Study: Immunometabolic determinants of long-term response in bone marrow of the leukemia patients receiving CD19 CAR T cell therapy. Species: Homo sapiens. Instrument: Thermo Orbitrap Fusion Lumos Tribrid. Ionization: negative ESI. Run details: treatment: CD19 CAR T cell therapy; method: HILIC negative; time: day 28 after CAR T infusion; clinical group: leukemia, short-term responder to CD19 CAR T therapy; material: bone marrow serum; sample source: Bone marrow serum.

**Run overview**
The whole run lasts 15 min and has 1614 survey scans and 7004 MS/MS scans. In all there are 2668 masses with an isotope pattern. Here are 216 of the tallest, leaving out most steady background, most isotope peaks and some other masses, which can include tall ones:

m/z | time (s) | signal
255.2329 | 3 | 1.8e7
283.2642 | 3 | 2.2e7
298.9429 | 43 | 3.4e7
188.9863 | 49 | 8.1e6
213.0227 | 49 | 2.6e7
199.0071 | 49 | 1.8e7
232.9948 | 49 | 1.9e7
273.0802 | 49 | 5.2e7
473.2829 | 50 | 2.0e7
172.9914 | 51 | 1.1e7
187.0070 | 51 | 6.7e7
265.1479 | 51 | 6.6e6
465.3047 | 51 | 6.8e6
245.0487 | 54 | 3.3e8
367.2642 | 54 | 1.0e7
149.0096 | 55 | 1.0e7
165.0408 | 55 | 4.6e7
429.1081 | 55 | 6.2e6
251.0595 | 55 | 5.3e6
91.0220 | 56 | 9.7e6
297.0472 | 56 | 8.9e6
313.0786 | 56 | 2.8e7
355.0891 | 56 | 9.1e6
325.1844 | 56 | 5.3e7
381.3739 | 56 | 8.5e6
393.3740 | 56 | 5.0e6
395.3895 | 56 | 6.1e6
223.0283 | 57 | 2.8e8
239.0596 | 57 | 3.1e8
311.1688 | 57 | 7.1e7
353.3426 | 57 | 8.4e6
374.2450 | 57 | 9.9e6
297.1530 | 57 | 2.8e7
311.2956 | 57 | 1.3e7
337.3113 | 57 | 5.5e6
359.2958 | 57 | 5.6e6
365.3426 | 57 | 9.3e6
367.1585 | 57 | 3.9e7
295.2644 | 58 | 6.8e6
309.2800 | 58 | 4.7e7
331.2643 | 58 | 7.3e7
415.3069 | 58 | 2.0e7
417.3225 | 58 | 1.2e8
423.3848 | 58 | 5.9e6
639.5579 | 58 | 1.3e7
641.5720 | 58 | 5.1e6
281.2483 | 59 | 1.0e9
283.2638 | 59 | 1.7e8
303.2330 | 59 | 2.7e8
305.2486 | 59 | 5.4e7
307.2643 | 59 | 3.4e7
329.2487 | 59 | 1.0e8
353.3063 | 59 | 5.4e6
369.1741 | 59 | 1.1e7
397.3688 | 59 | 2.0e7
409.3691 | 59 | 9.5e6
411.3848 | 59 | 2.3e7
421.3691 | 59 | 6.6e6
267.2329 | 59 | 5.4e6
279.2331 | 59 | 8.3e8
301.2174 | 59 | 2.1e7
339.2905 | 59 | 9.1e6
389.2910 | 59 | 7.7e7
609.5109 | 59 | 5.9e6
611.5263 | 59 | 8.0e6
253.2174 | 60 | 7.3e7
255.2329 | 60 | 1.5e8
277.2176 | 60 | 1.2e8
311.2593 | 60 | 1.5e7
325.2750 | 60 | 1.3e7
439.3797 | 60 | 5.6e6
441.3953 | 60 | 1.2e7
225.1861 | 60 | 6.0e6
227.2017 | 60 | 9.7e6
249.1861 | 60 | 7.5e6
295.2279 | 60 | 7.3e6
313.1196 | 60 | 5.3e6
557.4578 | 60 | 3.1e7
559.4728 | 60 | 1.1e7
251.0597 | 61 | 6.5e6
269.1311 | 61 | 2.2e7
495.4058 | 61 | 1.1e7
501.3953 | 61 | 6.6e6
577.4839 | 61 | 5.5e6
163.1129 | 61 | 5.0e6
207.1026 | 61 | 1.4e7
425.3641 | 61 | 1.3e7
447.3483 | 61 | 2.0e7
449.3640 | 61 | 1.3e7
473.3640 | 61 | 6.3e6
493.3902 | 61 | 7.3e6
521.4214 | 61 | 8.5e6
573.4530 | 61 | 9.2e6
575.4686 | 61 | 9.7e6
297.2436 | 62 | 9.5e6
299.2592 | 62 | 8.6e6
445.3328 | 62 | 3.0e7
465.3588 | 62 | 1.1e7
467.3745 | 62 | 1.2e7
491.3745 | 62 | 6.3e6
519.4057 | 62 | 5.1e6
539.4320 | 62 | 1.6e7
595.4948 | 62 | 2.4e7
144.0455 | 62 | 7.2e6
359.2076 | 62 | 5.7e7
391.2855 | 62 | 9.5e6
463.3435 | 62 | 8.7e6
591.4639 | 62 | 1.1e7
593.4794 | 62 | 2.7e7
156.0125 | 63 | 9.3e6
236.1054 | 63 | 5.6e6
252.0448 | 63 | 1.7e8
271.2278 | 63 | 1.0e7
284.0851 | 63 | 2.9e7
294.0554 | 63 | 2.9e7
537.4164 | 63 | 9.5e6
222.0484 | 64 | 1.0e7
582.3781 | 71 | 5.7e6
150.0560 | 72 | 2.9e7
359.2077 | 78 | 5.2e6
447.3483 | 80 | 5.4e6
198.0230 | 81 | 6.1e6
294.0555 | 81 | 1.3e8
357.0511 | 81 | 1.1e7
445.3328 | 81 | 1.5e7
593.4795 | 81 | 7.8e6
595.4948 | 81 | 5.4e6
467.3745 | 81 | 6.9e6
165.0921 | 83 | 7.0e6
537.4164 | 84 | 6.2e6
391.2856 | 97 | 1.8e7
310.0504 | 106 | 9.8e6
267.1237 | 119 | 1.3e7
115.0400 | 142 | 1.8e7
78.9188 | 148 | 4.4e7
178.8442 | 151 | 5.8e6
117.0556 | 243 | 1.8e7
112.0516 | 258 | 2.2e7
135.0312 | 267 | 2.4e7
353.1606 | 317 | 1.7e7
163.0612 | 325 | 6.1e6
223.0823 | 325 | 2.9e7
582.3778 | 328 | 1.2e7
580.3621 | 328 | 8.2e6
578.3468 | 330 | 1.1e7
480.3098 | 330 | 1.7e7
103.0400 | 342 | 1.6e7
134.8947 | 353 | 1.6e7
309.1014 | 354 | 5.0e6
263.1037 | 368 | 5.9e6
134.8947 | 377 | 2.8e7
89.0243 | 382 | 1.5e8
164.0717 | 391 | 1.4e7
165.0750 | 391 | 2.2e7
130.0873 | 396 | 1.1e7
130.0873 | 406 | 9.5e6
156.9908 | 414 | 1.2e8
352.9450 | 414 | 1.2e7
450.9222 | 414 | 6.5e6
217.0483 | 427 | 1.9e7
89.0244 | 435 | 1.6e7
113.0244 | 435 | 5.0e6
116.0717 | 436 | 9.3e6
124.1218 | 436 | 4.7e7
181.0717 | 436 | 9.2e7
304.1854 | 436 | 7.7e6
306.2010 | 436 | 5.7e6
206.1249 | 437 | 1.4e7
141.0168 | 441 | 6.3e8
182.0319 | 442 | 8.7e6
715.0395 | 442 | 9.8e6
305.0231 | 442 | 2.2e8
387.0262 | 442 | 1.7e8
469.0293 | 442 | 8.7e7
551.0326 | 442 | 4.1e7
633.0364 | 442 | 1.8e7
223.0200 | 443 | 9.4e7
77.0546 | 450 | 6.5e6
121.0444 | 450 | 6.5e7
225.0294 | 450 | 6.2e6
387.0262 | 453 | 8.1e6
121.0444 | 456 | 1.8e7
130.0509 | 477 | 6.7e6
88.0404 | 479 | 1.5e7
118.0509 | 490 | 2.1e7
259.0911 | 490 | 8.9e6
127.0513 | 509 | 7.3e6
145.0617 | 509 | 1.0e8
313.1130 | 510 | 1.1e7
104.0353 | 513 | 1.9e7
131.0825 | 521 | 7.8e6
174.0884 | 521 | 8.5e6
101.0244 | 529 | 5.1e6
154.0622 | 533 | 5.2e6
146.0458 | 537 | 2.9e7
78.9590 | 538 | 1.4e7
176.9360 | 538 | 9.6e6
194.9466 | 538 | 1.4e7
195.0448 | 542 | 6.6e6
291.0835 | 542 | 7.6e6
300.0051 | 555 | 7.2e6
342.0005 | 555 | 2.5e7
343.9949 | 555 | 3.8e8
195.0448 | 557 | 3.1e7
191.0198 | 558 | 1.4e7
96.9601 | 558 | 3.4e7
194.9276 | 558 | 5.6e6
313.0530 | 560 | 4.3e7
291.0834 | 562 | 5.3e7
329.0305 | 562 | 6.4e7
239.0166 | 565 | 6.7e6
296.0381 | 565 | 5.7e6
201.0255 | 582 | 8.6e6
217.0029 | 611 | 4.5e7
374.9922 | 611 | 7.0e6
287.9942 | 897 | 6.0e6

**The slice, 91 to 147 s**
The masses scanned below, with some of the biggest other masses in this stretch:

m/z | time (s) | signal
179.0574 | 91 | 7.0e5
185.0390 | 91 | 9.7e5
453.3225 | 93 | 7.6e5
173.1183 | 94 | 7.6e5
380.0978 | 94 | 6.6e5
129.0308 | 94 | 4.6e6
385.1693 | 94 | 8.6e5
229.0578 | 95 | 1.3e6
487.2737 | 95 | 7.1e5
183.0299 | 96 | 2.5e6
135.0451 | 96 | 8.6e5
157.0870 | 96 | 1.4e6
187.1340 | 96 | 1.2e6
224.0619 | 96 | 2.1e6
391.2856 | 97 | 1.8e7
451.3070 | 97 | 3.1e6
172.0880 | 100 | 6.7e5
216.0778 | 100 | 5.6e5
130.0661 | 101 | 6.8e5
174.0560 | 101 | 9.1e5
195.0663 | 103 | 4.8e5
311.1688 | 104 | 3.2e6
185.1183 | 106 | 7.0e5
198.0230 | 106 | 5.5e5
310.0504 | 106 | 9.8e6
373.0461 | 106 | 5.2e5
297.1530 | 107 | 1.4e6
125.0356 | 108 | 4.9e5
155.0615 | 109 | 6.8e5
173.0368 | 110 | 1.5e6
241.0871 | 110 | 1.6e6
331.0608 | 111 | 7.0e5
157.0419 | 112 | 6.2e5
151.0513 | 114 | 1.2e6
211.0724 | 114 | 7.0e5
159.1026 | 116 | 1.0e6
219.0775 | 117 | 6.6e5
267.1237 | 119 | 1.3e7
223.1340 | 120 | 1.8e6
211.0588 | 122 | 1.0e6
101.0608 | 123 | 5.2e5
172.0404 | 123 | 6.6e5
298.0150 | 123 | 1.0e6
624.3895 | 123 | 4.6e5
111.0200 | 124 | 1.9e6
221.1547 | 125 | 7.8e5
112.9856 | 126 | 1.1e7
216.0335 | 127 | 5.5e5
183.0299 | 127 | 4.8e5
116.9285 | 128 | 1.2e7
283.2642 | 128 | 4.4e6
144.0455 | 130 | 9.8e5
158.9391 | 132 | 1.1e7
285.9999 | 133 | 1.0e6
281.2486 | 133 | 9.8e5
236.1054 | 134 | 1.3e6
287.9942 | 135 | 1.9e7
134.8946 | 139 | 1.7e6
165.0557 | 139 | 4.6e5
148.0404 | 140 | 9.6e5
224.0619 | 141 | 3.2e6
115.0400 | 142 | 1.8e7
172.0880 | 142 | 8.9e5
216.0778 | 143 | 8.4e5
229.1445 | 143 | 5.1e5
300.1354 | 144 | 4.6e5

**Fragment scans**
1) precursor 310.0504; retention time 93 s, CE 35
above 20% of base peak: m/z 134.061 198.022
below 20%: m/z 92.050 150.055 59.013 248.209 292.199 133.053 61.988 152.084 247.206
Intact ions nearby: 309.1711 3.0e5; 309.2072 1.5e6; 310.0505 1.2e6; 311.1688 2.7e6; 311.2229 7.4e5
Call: C12H12N3O5S-; most likely C12H13N3O5S as [M-H]-. No structure assigned. Estimated probability 0.99. Class: Benzene and substituted derivatives.
Peaks:
  m/z 198.022 C8H8NO3S-
  m/z 150.055 C8H8NO2-
  m/z 134.061 C8H8NO-
  m/z 92.050 C6H6N-
Possible structures for C12H13N3O5S [M-H]- (probability):
  N4-acetyl-5-hydroxysulfamethoxazole*, CC(=O)Nc1ccc(S(=O)(=O)Nc2cc(CO)on2)cc1 (0.32)
  COc1cc(NS(=O)(=O)c2ccc(NC(C)=O)cc2)no1 (in silico) (0.03)
  other (0.65)

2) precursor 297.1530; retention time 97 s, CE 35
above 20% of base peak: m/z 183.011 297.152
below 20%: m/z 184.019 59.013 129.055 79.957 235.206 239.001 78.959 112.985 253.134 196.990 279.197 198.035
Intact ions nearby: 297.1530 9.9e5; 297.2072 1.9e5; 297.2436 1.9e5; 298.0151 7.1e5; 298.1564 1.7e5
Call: C16H25O3S-; most likely C16H26O3S as [M-H]-. No structure assigned. Estimated probability 0.94. Class: Benzene and substituted derivatives.
Peaks:
  m/z 297.152 precursor
  m/z 184.019 C8H8O3S-•
  m/z 183.011 C8H7O3S-
  m/z 129.055 C6H9O3-
  m/z 59.013 C2H3O2-
Possible structures for C16H26O3S [M-H]- (probability):
  4-decan-3-ylbenzenesulfonic acid, CCCCCCCC(CC)c1ccc(S(=O)(=O)O)cc1 (0.11)
  4-decan-2-ylbenzenesulfonic acid, CCCCCCCCC(C)c1ccc(S(=O)(=O)O)cc1 (0.07)
  4-decylbenzenesulfonic acid, CCCCCCCCCCc1ccc(S(=O)(=O)O)cc1 (0.05)
  4-decan-5-ylbenzenesulfonic acid, CCCCCC(CCCC)c1ccc(S(=O)(=O)O)cc1 (0.04)
  C10-LAS, CCCCCCC(CCC)c1ccc(S(=O)(=O)O)cc1 (0.04)
  other (0.69)

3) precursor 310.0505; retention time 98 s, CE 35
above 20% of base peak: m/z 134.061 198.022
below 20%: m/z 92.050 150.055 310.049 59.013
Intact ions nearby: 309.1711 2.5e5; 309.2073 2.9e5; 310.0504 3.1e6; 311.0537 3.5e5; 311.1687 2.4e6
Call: C12H12N3O5S-; most likely C12H13N3O5S as [M-H]-. No structure assigned. Estimated probability 0.99. Class: Benzene and substituted derivatives.
Peaks:
  m/z 310.049 precursor
  m/z 198.022 C8H8NO3S-
  m/z 150.055 C8H8NO2-
  m/z 134.061 C8H8NO-
  m/z 92.050 C6H6N-
Possible structures for C12H13N3O5S [M-H]- (probability):
  N4-acetyl-5-hydroxysulfamethoxazole*, CC(=O)Nc1ccc(S(=O)(=O)Nc2cc(CO)on2)cc1 (0.32)
  COc1cc(NS(=O)(=O)c2ccc(NC(C)=O)cc2)no1 (in silico) (0.03)
  other (0.65)

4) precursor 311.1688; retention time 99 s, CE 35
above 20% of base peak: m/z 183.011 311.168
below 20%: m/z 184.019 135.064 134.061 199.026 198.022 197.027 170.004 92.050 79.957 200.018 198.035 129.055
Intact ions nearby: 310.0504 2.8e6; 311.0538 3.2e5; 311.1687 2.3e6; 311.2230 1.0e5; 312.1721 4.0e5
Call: C17H27O3S-; most likely C17H28O3S as [M-H]-. No structure assigned. Estimated probability 1.00. Class: Benzene and substituted derivatives.
Peaks:
  m/z 311.168 precursor
  m/z 197.027 C9H9O3S-
  m/z 184.019 C8H8O3S-•
  m/z 183.011 C8H7O3S-
Possible structures for C17H28O3S [M-H]- (probability):
  4-undecan-2-ylbenzenesulfonic acid, CCCCCCCCCC(C)c1ccc(S(=O)(=O)O)cc1 (0.05)
  4-undecan-3-ylbenzenesulfonic acid, CCCCCCCCC(CC)c1ccc(S(=O)(=O)O)cc1 (0.05)
  4-undecan-6-ylbenzenesulfonic acid, CCCCCC(CCCCC)c1ccc(S(=O)(=O)O)cc1 (0.03)
  other (0.87)

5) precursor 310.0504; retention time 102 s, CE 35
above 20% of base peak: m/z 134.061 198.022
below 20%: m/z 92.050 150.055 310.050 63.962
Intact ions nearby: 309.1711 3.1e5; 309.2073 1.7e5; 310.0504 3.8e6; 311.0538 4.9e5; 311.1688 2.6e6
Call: C12H12N3O5S-; most likely C12H13N3O5S as [M-H]-. No structure assigned. Estimated probability 0.99. Class: Benzene and substituted derivatives.
Peaks:
  m/z 310.050 precursor
  m/z 198.022 C8H8NO3S-
  m/z 150.055 C8H8NO2-
  m/z 134.061 C8H8NO-
  m/z 92.050 C6H6N-
Possible structures for C12H13N3O5S [M-H]- (probability):
  N4-acetyl-5-hydroxysulfamethoxazole*, CC(=O)Nc1ccc(S(=O)(=O)Nc2cc(CO)on2)cc1 (0.32)
  COc1cc(NS(=O)(=O)c2ccc(NC(C)=O)cc2)no1 (in silico) (0.03)
  other (0.65)

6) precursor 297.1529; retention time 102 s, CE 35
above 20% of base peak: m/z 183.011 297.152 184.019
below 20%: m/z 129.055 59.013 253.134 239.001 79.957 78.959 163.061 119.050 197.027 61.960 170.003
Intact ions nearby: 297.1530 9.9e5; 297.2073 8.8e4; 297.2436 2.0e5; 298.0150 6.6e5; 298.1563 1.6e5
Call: C16H25O3S-; most likely C16H26O3S as [M-H]-. No structure assigned. Estimated probability 0.95. Class: Benzene and substituted derivatives.
Peaks:
  m/z 297.152 precursor
  m/z 184.019 C8H8O3S-•
  m/z 183.011 C8H7O3S-
  m/z 129.055 C6H9O3-
  m/z 59.013 C2H3O2-
Possible structures for C16H26O3S [M-H]- (probability):
  4-decan-3-ylbenzenesulfonic acid, CCCCCCCC(CC)c1ccc(S(=O)(=O)O)cc1 (0.11)
  4-decan-2-ylbenzenesulfonic acid, CCCCCCCCC(C)c1ccc(S(=O)(=O)O)cc1 (0.07)
  4-decylbenzenesulfonic acid, CCCCCCCCCCc1ccc(S(=O)(=O)O)cc1 (0.05)
  4-decan-5-ylbenzenesulfonic acid, CCCCCC(CCCC)c1ccc(S(=O)(=O)O)cc1 (0.04)
  C10-LAS, CCCCCCC(CCC)c1ccc(S(=O)(=O)O)cc1 (0.04)
  other (0.69)

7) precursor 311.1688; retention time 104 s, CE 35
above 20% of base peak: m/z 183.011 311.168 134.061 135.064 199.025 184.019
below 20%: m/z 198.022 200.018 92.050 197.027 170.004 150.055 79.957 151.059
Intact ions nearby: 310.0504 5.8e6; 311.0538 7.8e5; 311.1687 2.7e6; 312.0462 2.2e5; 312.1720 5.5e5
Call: C17H27O3S-; most likely C17H28O3S as [M-H]-. No structure assigned. Estimated probability 1.00. Class: Benzene and substituted derivatives.
Peaks:
  m/z 311.168 precursor
  m/z 197.027 C9H9O3S-
  m/z 184.019 C8H8O3S-•
  m/z 183.011 C8H7O3S-
Possible structures for C17H28O3S [M-H]- (probability):
  4-undecan-2-ylbenzenesulfonic acid, CCCCCCCCCC(C)c1ccc(S(=O)(=O)O)cc1 (0.05)
  4-undecan-3-ylbenzenesulfonic acid, CCCCCCCCC(CC)c1ccc(S(=O)(=O)O)cc1 (0.05)
  4-undecan-6-ylbenzenesulfonic acid, CCCCCC(CCCCC)c1ccc(S(=O)(=O)O)cc1 (0.03)
  other (0.87)

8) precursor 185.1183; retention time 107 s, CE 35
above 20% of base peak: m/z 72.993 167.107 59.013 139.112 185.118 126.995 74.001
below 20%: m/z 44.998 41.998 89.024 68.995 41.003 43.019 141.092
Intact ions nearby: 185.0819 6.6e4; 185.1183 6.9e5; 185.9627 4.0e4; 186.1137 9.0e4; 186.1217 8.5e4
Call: The ion is C10H17O3-. Estimated probability 1.00.
Peaks:
  m/z 185.118 precursor
  m/z 167.107 C10H15O2- (H2O lost)
  m/z 141.092 C8H13O2- (C2H4O lost)
  m/z 139.112 C9H15O- (CH2O2 lost)
  m/z 89.024 C3H5O3- (C7H12 lost)
  m/z 72.993 C2HO3-
  m/z 59.013 C2H3O2-
  m/z 44.998 CHO2-
  m/z 43.019 C2H3O-
  m/z 41.003 C2HO-

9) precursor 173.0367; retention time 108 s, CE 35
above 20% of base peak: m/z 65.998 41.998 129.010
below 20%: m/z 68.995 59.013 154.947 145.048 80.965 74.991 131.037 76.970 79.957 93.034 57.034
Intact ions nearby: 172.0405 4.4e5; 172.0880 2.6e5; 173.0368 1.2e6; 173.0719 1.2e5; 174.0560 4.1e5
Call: C6H6FN2O3-; most likely C6H7FN2O3 as [M-H]-. No structure assigned. Estimated probability 0.97. Class: Diazines.
Peaks:
  m/z 129.010 C4H2FN2O2- (C2H4O lost)
  m/z 65.998 C3NO-
  m/z 59.013 C2H3O2-
  m/z 41.998 CNO-
Possible structures for C6H7FN2O3 [M-H]- (probability):
  CC(O)n1cc(F)c(=O)[nH]c1=O (in silico) (0.13)
  5-fluoro-1-(2-hydroxyethyl)pyrimidine-2,4-dione, O=c1[nH]c(=O)n(CCO)cc1F (0.12)
  O=c1[nH]c(OCCO)ncc1F (in silico) (0.03)
  other (0.72)

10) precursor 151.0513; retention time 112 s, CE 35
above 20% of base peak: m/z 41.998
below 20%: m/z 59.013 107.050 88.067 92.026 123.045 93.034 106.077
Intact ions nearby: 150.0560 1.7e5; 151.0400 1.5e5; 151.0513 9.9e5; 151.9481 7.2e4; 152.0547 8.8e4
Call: C7H7N2O2-; most likely C7H8N2O2 as [M-H]-. No structure assigned. Estimated probability 0.96.
Peaks:
  m/z 41.998 CNO-

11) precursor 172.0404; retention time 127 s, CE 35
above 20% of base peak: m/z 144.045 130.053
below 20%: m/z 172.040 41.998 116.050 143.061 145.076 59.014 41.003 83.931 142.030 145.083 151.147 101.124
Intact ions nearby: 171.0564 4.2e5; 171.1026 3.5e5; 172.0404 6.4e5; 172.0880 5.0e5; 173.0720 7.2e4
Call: C10H6NO2-; most likely C10H7NO2 as [M-H]-. No structure assigned. Estimated probability 0.99.
Peaks:
  m/z 172.040 precursor
  m/z 144.045 C9H6NO- (CO lost)
  m/z 116.050 C8H6N- (C2O2 lost)
  m/z 41.998 CNO-
  m/z 41.003 C2HO-
Possible structures for C10H7NO2 [M-H]- (probability):
  N-Phenylmaleimide, O=C1C=CC(=O)N1c1ccccc1 (0.11)
  2-(2-oxo-1H-indol-3-ylidene)acetaldehyde, O=CC=C1C(=O)Nc2ccccc21 (0.04)
  2-oxo-1H-quinoline-4-carbaldehyde, O=Cc1cc(=O)[nH]c2ccccc12 (0.03)
  O=Cc1cc2ccccc2[nH]c1=O (0.03)
  other (0.79)

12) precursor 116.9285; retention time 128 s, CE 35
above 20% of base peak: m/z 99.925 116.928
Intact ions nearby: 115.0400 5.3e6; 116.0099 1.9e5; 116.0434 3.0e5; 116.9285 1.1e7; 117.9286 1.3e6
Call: Likely inorganic or metal-containing ion. This scan alone may not settle the call. Estimated probability 0.78.

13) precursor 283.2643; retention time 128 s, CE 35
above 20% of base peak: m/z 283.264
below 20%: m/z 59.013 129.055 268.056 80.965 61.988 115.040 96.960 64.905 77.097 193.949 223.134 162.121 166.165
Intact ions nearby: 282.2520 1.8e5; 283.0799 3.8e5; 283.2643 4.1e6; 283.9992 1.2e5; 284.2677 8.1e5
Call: The ion is C18H35O2-.

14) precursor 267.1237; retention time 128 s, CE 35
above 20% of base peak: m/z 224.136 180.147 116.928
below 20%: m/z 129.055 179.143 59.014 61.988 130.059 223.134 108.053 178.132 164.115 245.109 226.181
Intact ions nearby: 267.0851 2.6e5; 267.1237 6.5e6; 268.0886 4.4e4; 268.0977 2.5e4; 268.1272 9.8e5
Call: Best ion formula, uncertain: C14H19O5-. Much of the strong signal is not assigned to this ion.

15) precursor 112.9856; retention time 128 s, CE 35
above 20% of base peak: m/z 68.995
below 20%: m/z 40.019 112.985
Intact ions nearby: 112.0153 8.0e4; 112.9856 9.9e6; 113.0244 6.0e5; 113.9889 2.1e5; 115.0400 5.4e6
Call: Tentatively Trifluoroacetic acid, O=C(O)C(F)(F)F or a related isomer (C2HF3O2, [M-H]-). Estimated probability 0.52. Class: Carboxylic acids and derivatives.
Peaks:
  m/z 112.985 precursor
  m/z 68.995 CF3- (CO2 lost)
Possible structures for C2HF3O2 [M-H]- (probability):
  Trifluoroacetic acid, O=C(O)C(F)(F)F (0.49)
  other (0.51)

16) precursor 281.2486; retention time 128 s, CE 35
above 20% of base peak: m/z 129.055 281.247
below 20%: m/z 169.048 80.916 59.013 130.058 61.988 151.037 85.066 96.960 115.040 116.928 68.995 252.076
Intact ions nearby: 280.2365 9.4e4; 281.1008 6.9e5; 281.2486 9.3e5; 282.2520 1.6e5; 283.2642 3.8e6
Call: The ion is C18H33O2-. This scan alone may not settle the call. Much of the strong signal is not assigned to this ion.

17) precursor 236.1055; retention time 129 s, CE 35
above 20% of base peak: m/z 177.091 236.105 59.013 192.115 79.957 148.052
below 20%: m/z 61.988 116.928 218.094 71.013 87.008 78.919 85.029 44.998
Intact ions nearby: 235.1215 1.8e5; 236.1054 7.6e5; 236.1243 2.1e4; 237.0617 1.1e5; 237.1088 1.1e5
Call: Mass differences fit H2O to 218.094, CO2 to 192.115. Fragments with one fitting formula: 87.008 C3H3O3-, 85.029 C4H5O2-, 71.013 C3H3O2-, 59.013 C2H3O2-. Formula candidates: C9H19NO4P- 0.23. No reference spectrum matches.

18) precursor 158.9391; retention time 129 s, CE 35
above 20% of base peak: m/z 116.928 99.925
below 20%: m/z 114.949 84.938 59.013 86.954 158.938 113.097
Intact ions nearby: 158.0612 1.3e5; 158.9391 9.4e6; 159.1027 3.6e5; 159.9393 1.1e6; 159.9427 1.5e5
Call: Likely inorganic or metal-containing ion. Estimated probability 0.80.

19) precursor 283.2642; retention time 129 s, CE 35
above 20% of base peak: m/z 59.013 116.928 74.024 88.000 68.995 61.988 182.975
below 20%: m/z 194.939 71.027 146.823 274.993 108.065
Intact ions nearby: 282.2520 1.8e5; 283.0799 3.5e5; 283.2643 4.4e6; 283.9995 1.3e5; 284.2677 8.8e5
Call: The ion is C18H35O2-. Much of the strong signal is not assigned to this ion.

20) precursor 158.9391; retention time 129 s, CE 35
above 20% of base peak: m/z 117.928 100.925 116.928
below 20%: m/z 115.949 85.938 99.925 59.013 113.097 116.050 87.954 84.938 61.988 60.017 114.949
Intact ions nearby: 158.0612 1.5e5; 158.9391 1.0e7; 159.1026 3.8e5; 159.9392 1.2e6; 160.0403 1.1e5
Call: Likely inorganic or metal-containing ion. Estimated probability 0.80.

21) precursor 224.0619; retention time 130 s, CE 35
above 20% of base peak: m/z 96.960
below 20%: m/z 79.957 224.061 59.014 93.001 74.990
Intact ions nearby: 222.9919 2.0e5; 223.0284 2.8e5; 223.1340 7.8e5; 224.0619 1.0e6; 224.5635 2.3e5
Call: Likely multiply charged ion. This ion alone may not settle the call. Estimated probability 0.90.

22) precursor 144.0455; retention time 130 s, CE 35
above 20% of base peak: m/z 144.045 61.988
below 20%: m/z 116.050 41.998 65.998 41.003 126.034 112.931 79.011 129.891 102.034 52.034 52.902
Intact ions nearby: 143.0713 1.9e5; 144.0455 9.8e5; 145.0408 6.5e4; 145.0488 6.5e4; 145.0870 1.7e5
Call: The ion is C9H6NO-.

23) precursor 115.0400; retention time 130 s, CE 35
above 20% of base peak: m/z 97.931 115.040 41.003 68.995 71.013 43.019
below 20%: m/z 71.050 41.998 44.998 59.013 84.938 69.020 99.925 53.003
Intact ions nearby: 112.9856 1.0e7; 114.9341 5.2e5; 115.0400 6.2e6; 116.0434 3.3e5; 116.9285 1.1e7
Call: The ion is C5H7O3-.

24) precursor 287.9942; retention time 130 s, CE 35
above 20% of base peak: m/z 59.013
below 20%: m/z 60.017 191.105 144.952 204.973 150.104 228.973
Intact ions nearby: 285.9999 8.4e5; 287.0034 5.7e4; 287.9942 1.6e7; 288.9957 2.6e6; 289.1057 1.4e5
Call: Fragments with one fitting formula: 59.013 C2H3O2-. Formula candidates: C8H8N3O5P2- 0.10. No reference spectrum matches.

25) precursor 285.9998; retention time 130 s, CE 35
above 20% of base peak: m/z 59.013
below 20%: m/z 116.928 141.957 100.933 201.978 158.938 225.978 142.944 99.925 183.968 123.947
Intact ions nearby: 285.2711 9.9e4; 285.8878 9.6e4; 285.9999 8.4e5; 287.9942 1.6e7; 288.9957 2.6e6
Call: Fragments with one fitting formula: 59.013 C2H3O2-. Formula candidates: C5H10N3O7P2- 0.20. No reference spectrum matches.

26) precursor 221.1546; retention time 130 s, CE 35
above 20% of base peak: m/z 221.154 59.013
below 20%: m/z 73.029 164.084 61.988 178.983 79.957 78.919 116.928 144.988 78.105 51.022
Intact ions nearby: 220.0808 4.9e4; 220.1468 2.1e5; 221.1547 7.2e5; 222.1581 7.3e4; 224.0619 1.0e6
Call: The ion is C14H21O2-. This scan alone may not settle the call. Estimated probability 0.96.
Peaks:
  m/z 221.154 precursor
  m/z 164.084 C10H12O2-•
  m/z 73.029 C3H5O2-
  m/z 59.013 C2H3O2-

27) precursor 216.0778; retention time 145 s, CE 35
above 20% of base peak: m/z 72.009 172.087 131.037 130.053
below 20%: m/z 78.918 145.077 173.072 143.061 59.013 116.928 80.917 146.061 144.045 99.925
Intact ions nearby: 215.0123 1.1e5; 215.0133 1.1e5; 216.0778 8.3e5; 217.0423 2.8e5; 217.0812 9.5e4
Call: Best ion formula, uncertain: C11H10N3O2-. Estimated probability 0.86.
Peaks:
  m/z 173.072 C10H9N2O- (HNCO lost)
  m/z 172.087 C10H10N3- (CO2 lost)
  m/z 146.061 C9H8NO- (C2H2N2O lost)
  m/z 145.077 C9H9N2- (C2HNO2 lost)
  m/z 144.045 C9H6NO- (C2H4N2O lost)
  m/z 143.061 C9H7N2- (C2H3NO2 lost)
  m/z 131.037 C8H5NO-•
  m/z 130.053 C8H6N2-•
  m/z 72.009 C2H2NO2-
  m/z 59.013 C2H3O2-

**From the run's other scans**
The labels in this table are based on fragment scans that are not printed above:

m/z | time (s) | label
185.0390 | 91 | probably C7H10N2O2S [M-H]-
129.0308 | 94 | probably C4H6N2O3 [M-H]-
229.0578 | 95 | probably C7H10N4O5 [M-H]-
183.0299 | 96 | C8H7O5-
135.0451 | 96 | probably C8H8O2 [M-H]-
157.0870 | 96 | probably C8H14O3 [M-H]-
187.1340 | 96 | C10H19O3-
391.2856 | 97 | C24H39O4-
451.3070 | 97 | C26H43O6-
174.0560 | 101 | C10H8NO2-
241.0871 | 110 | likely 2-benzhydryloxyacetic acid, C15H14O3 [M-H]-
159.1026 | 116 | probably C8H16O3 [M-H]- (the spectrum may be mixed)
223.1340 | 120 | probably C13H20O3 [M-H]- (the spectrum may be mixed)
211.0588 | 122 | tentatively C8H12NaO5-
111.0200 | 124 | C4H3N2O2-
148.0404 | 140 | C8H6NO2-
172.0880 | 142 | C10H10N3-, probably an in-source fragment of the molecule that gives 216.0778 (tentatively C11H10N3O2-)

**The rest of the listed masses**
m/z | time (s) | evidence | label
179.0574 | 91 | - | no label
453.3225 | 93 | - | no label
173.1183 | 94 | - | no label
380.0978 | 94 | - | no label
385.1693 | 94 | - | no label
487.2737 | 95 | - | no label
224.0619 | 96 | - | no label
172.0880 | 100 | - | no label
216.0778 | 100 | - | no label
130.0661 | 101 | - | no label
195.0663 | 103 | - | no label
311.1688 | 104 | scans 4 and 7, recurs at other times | probably C17H28O3S [M-H]- (perhaps background, or a peak's tail)
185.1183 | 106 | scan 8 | C10H17O3-
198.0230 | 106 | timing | probably an in-source fragment of the molecule that gives 310.0504 (C12H13N3O5S)
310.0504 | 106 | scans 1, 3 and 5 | probably C12H13N3O5S [M-H]-
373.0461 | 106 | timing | probably [M+NO3]- of the molecule that gives 310.0504 (C12H13N3O5S)
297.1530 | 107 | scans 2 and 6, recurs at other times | probably C16H26O3S [M-H]- (perhaps background, or a peak's tail)
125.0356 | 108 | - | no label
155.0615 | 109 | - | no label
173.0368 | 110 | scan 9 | probably C6H7FN2O3 [M-H]-
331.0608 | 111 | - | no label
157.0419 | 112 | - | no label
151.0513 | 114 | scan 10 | probably C7H8N2O2 [M-H]-
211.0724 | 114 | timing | probably [M+CH3COO]- of the molecule that gives 151.0513 (C7H8N2O2)
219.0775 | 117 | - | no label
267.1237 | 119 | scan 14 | tentatively C14H19O5- (the spectrum may be mixed)
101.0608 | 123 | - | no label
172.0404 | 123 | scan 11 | probably C10H7NO2 [M-H]-
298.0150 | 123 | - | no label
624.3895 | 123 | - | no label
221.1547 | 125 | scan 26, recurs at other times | probably C14H21O2- (perhaps background, or a peak's tail)
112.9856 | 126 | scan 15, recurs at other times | tentatively Trifluoroacetic acid or an isomer, C2HF3O2 [M-H]-, usually a lab contaminant (perhaps background, or a peak's tail)
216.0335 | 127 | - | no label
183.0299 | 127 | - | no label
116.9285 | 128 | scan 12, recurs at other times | probably an inorganic or metal-containing ion (perhaps background, or a peak's tail)
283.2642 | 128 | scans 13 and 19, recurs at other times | probably C18H35O2- (perhaps background, or a peak's tail)
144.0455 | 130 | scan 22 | probably C9H6NO-
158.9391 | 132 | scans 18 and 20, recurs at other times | probably an inorganic or metal-containing ion (perhaps background, or a peak's tail)
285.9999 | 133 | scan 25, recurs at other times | no label (perhaps background, or a peak's tail)
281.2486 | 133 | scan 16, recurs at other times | probably C18H33O2- (the spectrum may be mixed) (perhaps background, or a peak's tail)
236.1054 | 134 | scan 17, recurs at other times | no label (perhaps background, or a peak's tail)
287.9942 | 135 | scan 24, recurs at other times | no label (perhaps background, or a peak's tail)
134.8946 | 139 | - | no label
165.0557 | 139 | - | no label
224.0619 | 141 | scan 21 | probably a multiply charged ion
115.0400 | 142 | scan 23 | probably C5H7O3-
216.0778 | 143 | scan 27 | tentatively C11H10N3O2-
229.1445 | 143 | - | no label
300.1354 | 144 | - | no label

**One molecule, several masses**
- At 106 s, 3 masses probably come from one molecule, C12H13N3O5S: 310.0504 [M-H]-, 373.0461 [M+NO3]- and 198.0230 fragment.
- At 114 s, 2 masses probably come from one molecule, C7H8N2O2: 151.0513 [M-H]- and 211.0724 [M+CH3COO]-.